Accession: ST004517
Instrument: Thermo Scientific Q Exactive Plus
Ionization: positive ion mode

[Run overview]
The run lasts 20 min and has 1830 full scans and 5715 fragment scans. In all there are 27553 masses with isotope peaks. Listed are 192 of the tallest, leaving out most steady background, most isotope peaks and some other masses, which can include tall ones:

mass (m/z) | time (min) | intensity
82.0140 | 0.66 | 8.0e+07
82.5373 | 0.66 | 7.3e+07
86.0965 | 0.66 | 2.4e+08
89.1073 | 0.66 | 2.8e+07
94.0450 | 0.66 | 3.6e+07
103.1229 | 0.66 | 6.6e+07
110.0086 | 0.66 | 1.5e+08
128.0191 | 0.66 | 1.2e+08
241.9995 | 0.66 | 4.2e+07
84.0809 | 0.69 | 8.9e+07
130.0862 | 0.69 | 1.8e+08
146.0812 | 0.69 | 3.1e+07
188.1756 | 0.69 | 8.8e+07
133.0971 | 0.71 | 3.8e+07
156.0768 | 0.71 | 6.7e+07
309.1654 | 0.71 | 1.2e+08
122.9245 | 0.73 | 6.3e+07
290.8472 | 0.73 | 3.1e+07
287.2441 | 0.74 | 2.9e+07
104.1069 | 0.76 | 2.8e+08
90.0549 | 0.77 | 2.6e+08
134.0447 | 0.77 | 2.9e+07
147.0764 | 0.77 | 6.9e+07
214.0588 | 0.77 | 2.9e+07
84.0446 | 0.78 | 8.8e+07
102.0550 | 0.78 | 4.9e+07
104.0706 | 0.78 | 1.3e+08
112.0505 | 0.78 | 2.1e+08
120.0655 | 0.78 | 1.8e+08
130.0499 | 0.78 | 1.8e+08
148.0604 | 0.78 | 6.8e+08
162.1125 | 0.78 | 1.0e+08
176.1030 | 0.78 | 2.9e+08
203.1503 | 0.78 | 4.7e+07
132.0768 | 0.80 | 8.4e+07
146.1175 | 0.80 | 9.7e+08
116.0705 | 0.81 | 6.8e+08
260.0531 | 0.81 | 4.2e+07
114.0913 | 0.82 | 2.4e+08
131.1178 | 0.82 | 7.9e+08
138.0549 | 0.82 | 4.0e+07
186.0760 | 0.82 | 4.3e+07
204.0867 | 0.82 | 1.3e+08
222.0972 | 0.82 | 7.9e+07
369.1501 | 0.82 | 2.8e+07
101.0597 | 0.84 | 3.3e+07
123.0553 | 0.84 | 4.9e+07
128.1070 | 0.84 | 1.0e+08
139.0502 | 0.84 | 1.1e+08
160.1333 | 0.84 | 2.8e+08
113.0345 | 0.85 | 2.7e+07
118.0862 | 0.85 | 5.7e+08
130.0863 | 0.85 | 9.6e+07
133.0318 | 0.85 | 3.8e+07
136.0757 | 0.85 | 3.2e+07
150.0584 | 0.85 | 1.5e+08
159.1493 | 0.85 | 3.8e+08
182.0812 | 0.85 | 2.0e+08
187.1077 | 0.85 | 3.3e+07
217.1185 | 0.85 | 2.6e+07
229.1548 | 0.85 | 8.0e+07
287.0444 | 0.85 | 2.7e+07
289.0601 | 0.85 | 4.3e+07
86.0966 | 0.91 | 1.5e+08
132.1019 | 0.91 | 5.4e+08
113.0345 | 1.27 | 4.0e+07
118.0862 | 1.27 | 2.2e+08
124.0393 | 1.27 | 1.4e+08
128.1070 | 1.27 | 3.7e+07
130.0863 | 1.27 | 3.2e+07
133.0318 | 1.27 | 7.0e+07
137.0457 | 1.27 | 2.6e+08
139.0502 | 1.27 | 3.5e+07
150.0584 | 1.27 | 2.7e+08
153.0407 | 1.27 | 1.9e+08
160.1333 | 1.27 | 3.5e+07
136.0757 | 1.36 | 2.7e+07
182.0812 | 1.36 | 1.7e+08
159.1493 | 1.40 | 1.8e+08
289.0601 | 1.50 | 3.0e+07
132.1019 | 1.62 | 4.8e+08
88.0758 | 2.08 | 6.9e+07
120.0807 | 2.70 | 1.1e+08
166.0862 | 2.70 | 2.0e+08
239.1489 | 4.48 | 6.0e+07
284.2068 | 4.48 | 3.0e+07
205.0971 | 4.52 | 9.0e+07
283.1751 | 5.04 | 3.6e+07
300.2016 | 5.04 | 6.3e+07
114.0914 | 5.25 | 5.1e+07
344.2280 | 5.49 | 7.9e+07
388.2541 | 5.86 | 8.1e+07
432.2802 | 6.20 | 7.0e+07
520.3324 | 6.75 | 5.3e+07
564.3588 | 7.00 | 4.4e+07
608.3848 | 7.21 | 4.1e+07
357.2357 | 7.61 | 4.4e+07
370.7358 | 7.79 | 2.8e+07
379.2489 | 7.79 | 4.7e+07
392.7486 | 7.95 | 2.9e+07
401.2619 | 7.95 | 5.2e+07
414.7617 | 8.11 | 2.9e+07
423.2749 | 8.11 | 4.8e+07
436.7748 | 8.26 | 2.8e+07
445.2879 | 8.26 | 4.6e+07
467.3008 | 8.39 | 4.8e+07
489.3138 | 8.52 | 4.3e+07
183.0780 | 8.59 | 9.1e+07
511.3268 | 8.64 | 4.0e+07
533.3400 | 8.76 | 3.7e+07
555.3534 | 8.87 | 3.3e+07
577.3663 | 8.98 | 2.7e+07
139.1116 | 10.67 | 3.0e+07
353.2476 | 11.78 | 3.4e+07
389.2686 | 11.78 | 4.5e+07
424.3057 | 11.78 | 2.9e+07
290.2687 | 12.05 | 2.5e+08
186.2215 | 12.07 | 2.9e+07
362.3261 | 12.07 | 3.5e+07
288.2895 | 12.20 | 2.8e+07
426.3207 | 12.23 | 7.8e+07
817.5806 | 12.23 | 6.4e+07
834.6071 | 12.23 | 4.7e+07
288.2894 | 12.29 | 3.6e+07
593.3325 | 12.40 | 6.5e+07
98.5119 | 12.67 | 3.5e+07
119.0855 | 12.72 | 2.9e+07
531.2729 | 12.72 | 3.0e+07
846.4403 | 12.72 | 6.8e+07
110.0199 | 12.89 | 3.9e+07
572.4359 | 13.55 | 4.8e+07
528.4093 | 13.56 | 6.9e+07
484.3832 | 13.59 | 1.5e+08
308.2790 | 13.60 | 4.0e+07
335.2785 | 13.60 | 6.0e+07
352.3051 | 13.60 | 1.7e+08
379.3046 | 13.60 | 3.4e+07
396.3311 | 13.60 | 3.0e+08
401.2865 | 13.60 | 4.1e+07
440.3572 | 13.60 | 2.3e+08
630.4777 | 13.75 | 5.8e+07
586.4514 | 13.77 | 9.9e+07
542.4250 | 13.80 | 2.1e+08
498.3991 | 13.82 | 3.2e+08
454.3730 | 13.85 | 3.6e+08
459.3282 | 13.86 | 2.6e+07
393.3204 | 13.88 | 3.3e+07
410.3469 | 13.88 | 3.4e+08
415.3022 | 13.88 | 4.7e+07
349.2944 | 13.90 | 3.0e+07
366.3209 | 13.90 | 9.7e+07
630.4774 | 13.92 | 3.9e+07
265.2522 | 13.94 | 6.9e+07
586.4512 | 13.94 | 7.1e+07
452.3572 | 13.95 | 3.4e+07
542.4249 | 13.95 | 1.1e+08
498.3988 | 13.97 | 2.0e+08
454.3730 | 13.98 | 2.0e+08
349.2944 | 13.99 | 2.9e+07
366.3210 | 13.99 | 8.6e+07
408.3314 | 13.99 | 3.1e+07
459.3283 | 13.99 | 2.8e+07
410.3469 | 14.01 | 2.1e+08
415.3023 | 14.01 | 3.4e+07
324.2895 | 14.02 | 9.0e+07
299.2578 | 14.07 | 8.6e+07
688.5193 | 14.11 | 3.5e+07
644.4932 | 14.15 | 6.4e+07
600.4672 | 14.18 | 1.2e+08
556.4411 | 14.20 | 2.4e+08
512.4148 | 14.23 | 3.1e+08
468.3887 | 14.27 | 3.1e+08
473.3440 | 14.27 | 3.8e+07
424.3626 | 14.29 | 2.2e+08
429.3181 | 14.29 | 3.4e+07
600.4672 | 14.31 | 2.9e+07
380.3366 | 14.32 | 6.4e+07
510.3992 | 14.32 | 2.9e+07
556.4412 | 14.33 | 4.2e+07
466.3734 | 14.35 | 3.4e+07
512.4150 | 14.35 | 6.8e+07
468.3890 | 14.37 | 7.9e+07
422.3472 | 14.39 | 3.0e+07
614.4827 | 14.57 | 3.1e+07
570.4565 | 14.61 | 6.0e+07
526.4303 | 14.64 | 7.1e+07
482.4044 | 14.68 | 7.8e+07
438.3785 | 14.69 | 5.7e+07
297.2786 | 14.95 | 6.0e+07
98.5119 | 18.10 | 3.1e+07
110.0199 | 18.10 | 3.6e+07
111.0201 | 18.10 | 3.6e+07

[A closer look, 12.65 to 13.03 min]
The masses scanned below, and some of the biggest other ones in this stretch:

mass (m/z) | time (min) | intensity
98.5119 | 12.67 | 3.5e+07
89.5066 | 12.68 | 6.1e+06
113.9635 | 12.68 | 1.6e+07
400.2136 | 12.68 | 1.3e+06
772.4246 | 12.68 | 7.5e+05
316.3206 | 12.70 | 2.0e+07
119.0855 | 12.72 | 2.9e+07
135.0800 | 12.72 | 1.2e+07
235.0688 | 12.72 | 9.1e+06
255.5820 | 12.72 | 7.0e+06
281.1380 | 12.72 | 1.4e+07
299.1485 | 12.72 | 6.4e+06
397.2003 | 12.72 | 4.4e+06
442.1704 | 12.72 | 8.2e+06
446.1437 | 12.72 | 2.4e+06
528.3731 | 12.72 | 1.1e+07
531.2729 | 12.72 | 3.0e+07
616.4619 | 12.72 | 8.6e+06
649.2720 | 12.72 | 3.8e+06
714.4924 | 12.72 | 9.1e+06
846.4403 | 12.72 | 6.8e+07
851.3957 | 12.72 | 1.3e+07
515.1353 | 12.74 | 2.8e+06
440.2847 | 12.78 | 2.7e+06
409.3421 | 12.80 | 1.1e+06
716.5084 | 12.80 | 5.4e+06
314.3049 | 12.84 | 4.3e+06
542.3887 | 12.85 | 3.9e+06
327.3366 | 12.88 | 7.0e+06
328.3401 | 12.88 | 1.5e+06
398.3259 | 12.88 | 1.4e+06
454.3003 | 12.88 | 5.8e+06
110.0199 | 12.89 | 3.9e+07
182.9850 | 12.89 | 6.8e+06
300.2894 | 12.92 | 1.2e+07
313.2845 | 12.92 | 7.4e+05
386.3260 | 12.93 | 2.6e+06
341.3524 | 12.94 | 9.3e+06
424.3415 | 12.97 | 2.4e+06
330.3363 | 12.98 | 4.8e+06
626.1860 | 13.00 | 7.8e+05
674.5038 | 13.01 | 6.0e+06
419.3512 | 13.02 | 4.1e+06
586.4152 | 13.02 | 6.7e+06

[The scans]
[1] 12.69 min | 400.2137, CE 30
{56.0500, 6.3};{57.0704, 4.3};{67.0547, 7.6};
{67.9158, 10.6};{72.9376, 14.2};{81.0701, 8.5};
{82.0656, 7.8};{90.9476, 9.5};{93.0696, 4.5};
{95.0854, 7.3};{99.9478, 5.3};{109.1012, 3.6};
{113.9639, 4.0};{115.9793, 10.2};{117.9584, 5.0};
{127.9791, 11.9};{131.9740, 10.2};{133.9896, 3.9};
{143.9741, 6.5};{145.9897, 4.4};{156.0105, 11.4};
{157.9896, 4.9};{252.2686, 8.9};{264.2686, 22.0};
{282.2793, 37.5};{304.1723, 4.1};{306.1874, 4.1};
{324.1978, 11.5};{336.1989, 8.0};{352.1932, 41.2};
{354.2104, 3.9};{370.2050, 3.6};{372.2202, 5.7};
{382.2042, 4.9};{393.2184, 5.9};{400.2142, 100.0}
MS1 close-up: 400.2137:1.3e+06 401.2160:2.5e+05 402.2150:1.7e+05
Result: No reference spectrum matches. No formula scored well. Losses from the precursor: H2O to 382.2042, CH2O2 + H2O to 336.1989. Fragments with one fitting formula: 109.1012 C8H13+, 95.0854 C7H11+, 93.0696 C7H9+, 82.0656 C5H8N+, 81.0701 C6H9+, 67.0547 C5H7+, 57.0704 C4H9+, 56.0500 C3H6N+.

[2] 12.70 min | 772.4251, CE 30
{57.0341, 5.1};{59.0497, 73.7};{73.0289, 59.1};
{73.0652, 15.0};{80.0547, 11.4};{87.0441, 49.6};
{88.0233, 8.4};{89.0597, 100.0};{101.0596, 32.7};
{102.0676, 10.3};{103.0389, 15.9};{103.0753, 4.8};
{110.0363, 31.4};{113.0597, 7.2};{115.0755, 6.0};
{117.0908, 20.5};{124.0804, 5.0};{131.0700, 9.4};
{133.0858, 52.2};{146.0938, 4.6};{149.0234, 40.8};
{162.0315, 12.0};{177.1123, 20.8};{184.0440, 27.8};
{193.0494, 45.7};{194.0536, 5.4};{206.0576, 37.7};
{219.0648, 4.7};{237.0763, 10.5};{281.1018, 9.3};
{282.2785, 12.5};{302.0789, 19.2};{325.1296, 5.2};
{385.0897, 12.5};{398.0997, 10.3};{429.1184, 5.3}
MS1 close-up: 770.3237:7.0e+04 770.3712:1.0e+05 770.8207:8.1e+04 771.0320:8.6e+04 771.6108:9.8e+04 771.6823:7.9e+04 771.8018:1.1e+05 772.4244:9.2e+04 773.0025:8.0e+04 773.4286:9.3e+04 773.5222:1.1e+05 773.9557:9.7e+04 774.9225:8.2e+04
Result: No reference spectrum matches. No formula scored well. Fragments with one fitting formula: 115.0755 C6H11O2+, 113.0597 C6H9O2+, 103.0389 C4H7O3+, 101.0596 C5H9O2+, 89.0597 C4H9O2+, 87.0441 C4H7O2+, 73.0652 C4H9O+, 73.0289 C3H5O2+, 59.0497 C3H7O+, 57.0341 C3H5O+. The spectrum may be mixed.

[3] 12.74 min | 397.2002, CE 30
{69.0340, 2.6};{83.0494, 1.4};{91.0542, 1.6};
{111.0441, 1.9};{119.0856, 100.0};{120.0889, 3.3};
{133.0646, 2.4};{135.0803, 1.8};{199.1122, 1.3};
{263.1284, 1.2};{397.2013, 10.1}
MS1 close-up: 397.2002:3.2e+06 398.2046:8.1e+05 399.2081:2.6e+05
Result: Composition C24H29O5+; not identified further. Confidence 0.96.
Ranked candidates for C24H30O6 [M+H-H2O]+:
Dimethyldibenzylidene sorbitol, Cc1ccc(C2OC3COC(c4ccc(C)c(C)c4)OC3C(C(O)CO)O2)cc1C (0.21)
Cc1ccc(C)c(C2OC3COC(c4cc(C)ccc4C)OC3C(C(O)CO)O2)c1 (0.07)
other (0.72)
Annotated peaks:
119.0856 C9H11+
397.2013 C24H29O5+ precursor

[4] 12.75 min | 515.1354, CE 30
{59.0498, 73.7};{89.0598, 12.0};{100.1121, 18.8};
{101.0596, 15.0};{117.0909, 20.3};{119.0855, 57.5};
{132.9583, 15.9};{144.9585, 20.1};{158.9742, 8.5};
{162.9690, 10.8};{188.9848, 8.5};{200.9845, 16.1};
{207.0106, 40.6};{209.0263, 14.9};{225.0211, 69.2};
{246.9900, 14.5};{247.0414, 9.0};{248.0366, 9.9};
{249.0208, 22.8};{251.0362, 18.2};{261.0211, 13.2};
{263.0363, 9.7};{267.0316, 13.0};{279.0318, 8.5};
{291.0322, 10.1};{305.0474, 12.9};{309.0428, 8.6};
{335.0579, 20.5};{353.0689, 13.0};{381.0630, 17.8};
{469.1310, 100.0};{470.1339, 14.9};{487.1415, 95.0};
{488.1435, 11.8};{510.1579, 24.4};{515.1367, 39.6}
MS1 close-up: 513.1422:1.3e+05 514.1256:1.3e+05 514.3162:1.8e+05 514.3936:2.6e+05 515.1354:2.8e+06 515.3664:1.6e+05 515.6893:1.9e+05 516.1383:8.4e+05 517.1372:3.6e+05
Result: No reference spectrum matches. Ranked ion formulas (unconfirmed): C18H31N2O11S2+ 0.24. Losses from the precursor: CO to 487.1415, CH2O2 to 469.1310. Fragments with one fitting formula: 119.0855 C9H11+, 117.0909 C6H13O2+, 101.0596 C5H9O2+, 100.1121 C6H14N+, 89.0598 C4H9O2+, 59.0498 C3H7O+.

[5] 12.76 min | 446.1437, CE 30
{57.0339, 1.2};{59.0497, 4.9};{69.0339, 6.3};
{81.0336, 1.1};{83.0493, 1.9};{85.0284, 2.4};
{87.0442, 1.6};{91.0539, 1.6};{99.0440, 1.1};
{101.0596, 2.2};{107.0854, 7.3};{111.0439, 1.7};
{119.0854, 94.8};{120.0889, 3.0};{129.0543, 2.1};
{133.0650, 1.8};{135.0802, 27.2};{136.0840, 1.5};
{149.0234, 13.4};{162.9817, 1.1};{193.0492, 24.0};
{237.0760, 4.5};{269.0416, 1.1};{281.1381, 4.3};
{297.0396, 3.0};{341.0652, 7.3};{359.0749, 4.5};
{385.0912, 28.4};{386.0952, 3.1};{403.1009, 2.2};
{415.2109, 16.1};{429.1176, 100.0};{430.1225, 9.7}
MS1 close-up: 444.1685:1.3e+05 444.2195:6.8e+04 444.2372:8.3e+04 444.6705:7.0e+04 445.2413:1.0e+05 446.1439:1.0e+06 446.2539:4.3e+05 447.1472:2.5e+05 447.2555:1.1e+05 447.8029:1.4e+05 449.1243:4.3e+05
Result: Composition C22H24NO9+; not identified further. This ion alone may not settle the call. Confidence 0.93.
Annotated peaks:
59.0497 C3H7O+
69.0339 C4H5O+
107.0854 C8H11+
119.0854 C9H11+
135.0802 C9H11O+
149.0234 C8H5O3+
193.0492 C10H9O4+
237.0760 C12H13O5+
341.0652 C18H13O7+
359.0749 C18H15O8+ loss of C4H9NO
385.0912 C20H17O8+ loss of C2H7NO
429.1176 C22H21O9+ loss of NH3

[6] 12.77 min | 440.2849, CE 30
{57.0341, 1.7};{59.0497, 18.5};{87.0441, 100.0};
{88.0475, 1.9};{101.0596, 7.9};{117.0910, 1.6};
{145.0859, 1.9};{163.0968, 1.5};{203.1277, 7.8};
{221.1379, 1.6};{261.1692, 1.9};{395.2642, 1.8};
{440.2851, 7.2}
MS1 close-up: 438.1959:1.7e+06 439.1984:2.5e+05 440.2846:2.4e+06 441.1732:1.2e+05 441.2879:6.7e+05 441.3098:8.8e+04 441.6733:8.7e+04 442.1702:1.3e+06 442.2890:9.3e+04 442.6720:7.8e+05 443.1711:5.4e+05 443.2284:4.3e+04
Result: Level 4: C20H38O9 | [M+NH4]+.
Annotated peaks:
59.0497 C3H7O+
87.0441 C4H7O2+
101.0596 C5H9O2+
203.1277 C10H19O4+
440.2851 C20H42NO9+ precursor

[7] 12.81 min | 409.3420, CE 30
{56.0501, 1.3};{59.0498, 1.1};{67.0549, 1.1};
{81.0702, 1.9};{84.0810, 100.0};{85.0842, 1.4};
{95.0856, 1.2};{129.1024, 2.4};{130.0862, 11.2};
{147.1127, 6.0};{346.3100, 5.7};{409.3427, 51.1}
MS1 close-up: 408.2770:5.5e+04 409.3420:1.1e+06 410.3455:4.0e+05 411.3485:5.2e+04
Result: Likely formula C24H44N2O3 ([M+H]+, ion C24H45N2O3+). Confidence 0.99. Class: Carboxylic acids and derivatives.
Annotated peaks:
84.0810 C5H10N+
130.0862 C6H12NO2+
147.1127 C6H15N2O2+
346.3100 C23H40NO+ loss of CH5NO2
409.3427 C24H45N2O3+ precursor

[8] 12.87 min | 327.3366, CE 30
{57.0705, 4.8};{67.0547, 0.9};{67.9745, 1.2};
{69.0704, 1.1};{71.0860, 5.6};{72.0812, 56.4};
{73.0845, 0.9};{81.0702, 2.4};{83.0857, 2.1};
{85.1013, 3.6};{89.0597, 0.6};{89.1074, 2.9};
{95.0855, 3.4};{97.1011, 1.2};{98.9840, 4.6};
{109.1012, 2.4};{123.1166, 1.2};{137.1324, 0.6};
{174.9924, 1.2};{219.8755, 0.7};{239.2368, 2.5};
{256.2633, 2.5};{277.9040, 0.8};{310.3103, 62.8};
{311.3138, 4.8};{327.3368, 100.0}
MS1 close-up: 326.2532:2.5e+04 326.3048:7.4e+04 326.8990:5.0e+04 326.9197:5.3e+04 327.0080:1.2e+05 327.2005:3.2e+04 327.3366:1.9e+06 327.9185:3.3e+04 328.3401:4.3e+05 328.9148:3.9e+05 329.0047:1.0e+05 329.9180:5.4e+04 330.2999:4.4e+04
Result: C20H42N2O, seen as [M+H]+. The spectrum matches palmitoylputrescine, CCCCCCCCCCCCCCCC(=O)NCCCCN (MSI level 2). Chain, branch and double-bond positions are not determined.
Annotated peaks:
57.0705 C4H9+
67.0547 C5H7+
69.0704 C5H9+
71.0860 C5H11+
72.0812 C4H10N+
81.0702 C6H9+
83.0857 C6H11+
85.1013 C6H13+
89.1074 C4H13N2+
95.0855 C7H11+
97.1011 C7H13+
109.1012 C8H13+
123.1166 C9H15+
137.1324 C10H17+
239.2368 C16H31O+ loss of C4H12N2
256.2633 C16H34NO+ loss of C4H9N
310.3103 C20H40NO+ loss of NH3
327.3368 C20H43N2O+ precursor

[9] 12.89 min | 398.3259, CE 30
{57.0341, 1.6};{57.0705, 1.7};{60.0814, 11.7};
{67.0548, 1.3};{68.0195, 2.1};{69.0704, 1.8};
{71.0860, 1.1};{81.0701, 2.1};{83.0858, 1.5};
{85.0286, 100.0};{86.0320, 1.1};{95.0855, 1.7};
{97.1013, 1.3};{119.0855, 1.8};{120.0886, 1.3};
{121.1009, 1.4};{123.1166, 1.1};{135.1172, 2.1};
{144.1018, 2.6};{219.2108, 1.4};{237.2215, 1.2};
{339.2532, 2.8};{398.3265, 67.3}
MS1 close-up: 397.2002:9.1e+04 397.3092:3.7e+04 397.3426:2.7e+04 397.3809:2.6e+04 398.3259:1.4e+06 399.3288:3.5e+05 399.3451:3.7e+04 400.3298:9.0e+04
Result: acylcarnitine; CAR 16:1; C23H43NO4; [M+H]+.
Annotated peaks:
60.0814 C3H10N+
85.0286 C4H5O2+
398.3265 C23H44NO4+ precursor

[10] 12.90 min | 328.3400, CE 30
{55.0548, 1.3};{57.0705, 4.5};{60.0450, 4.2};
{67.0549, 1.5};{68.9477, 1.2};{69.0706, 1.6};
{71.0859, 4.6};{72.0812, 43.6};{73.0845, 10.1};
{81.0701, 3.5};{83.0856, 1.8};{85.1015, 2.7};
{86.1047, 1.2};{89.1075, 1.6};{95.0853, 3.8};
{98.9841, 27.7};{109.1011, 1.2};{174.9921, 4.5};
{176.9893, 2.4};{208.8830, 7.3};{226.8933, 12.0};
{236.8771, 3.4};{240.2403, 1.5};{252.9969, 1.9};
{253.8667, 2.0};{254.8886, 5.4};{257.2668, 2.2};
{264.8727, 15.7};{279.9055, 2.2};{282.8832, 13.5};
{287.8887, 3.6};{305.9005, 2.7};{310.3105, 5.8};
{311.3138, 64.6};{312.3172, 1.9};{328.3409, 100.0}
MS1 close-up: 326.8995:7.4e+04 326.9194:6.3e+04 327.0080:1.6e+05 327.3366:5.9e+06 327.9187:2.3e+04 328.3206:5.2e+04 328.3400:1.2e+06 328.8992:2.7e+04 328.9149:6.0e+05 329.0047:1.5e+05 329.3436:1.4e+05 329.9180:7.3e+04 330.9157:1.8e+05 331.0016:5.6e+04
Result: Composition C20H43N2O+; not identified further. What was isolated is the M+1 isotope of that ion.

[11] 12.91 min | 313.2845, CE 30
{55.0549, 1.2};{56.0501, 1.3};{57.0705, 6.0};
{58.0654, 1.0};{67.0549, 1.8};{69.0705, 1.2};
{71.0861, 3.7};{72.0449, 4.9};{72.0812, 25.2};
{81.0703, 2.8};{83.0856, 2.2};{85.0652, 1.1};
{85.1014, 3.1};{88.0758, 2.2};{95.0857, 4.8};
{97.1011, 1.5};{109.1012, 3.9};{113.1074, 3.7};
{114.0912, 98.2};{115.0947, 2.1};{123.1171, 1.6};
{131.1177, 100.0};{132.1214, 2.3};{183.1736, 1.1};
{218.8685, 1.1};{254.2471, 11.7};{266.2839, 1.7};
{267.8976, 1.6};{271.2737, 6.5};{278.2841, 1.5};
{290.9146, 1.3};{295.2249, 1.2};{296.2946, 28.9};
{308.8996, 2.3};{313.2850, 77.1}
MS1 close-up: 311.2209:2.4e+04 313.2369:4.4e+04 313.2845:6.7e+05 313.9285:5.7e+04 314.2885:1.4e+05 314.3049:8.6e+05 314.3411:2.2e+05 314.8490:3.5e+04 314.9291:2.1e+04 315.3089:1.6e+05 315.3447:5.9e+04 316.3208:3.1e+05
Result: Composition C18H37N2O2+; not identified further. Confidence 0.97.
Annotated peaks:
57.0705 C4H9+
72.0449 C3H6NO+
72.0812 C4H10N+
95.0857 C7H11+
114.0912 C6H12NO+
131.1177 C6H15N2O+
254.2471 C16H32NO+ loss of C2H5NO
271.2737 C16H35N2O+ loss of C2H2O
313.2850 C18H37N2O2+ precursor

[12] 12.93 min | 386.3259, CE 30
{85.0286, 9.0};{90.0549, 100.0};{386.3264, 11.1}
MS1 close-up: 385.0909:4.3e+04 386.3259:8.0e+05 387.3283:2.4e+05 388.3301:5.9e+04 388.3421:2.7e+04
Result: Ion formula probably C22H44NO4+. Confidence 0.88.
Annotated peaks:
85.0286 C4H5O2+
90.0549 C3H8NO2+
386.3264 C22H44NO4+ precursor

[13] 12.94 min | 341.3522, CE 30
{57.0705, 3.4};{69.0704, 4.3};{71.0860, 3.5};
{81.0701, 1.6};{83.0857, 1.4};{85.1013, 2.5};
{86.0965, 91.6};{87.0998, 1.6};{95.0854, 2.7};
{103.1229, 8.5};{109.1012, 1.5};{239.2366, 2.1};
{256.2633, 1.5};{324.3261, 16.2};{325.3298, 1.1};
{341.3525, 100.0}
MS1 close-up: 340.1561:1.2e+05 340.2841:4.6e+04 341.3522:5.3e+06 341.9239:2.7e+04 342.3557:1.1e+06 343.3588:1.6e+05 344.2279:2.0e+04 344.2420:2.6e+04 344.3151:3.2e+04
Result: Likely formula C21H44N2O ([M+H]+, ion C21H45N2O+). Confidence 0.99.
Ranked candidates for C21H44N2O [M+H]+:
N-(5-aminopentyl)hexadecanamide, CCCCCCCCCCCCCCCC(=O)NCCCCCN (in silico) (0.11)
other (0.89)
Annotated peaks:
69.0704 C5H9+
86.0965 C5H12N+
103.1229 C5H15N2+
324.3261 C21H42NO+ loss of NH3
341.3525 C21H45N2O+ precursor

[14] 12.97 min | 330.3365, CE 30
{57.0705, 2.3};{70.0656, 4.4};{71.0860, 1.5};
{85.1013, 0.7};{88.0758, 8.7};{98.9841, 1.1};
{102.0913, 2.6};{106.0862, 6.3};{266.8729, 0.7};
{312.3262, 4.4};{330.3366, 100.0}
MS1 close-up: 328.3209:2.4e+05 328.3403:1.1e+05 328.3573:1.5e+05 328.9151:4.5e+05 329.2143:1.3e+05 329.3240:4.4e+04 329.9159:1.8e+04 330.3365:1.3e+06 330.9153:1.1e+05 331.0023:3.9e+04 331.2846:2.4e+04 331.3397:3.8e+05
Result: Composition C20H44NO2+; not identified further. Confidence 1.00.
Annotated peaks:
57.0705 C4H9+
71.0860 C5H11+
85.1013 C6H13+
312.3262 C20H42NO+ loss of H2O
330.3366 C20H44NO2+ precursor

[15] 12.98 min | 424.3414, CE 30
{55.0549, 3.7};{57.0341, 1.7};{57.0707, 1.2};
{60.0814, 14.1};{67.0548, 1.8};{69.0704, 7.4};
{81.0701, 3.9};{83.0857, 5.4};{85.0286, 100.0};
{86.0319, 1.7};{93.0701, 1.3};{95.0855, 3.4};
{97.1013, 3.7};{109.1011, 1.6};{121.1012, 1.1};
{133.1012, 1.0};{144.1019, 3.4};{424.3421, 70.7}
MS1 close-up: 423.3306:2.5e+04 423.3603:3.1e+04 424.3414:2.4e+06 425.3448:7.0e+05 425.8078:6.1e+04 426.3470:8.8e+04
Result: Composition C25H46NO4+; not identified further. Confidence 1.00. Class: Fatty Acyls.
Annotated peaks:
60.0814 C3H10N+
69.0704 C5H9+
83.0857 C6H11+
85.0286 C4H5O2+
424.3421 C25H46NO4+ precursor

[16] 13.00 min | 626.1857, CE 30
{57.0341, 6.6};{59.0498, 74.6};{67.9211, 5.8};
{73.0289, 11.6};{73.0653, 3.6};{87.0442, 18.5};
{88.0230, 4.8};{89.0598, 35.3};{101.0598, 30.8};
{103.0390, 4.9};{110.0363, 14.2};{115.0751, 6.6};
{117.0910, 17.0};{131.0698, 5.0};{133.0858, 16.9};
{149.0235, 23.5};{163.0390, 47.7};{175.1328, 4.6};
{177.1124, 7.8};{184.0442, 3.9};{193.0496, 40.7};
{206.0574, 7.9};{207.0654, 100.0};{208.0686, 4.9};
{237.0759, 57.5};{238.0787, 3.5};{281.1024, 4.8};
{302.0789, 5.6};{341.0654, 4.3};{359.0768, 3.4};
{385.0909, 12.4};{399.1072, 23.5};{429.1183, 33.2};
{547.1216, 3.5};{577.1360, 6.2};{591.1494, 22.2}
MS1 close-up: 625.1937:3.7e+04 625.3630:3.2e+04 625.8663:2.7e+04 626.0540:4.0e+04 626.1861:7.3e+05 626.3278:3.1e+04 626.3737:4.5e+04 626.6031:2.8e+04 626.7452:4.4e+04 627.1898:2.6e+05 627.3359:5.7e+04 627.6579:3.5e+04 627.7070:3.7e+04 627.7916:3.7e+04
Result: Likely formula C31H28O13 ([M+NH4]+, ion C31H32NO13+). Confidence 0.90.
Ranked candidates for C31H28O13 [M+NH4]+:
COC(=O)c1ccc(C(=O)OCCOC(=O)c2ccc(C(=O)OCCOC(=O)c3ccc(C(=O)OCCO)cc3)cc2)cc1 (in silico) (0.15)
other (0.85)
Annotated peaks:
57.0341 C3H5O+
59.0498 C3H7O+
73.0289 C3H5O2+
87.0442 C4H7O2+
89.0598 C4H9O2+
101.0598 C5H9O2+
103.0390 C4H7O3+
110.0363 C6H6O2+•
115.0751 C6H11O2+
117.0910 C6H13O2+
131.0698 C6H11O3+
149.0235 C8H5O3+
163.0390 C9H7O3+
175.1328 C9H19O3+
177.1124 C8H17O4+
193.0496 C10H9O4+
207.0654 C11H11O4+
237.0759 C12H13O5+
281.1024 C14H17O6+
341.0654 C18H13O7+
385.0909 C20H17O8+
399.1072 C21H19O8+
429.1183 C22H21O9+
577.1360 C30H25O12+
591.1494 C31H27O12+ loss of H2O + NH3

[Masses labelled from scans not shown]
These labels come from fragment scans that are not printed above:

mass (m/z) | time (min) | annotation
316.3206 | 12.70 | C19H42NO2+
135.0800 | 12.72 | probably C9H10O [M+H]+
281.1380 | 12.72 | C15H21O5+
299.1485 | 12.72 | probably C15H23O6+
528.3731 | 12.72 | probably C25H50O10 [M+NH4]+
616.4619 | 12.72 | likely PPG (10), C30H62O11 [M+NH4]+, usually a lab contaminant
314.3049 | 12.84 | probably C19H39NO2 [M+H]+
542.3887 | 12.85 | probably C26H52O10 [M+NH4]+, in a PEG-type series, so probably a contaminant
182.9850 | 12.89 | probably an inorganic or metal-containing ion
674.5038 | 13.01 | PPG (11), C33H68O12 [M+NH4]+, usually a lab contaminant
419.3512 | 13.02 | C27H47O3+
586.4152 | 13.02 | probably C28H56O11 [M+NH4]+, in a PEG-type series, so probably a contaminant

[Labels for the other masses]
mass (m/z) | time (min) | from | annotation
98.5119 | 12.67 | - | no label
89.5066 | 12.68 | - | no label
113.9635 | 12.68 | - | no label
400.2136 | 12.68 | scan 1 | no label
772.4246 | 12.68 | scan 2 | no label
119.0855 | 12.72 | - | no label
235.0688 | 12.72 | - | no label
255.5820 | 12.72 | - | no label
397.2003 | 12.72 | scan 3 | C24H29O5+
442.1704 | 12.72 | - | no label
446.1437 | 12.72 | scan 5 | probably C22H24NO9+
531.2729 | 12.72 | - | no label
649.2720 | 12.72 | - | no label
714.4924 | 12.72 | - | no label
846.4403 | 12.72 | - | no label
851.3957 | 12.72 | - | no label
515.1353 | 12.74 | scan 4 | no label
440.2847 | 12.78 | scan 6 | probably C20H38O9 [M+NH4]+
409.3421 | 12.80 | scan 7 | probably C24H44N2O3 [M+H]+
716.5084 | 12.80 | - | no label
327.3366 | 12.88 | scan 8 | putatively palmitoylputrescine or an isomer, C20H42N2O [M+H]+
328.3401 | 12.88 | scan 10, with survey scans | probably an isotope peak of 327.3366
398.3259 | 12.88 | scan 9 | CAR 16:1, C23H43NO4 [M+H]+
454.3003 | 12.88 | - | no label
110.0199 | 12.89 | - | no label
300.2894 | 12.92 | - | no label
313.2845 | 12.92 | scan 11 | C18H37N2O2+
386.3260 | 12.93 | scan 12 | tentatively C22H44NO4+
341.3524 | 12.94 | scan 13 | probably C21H44N2O [M+H]+
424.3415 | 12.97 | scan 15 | C25H46NO4+
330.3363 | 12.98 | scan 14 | C20H44NO2+
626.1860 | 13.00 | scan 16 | probably C31H28O13 [M+NH4]+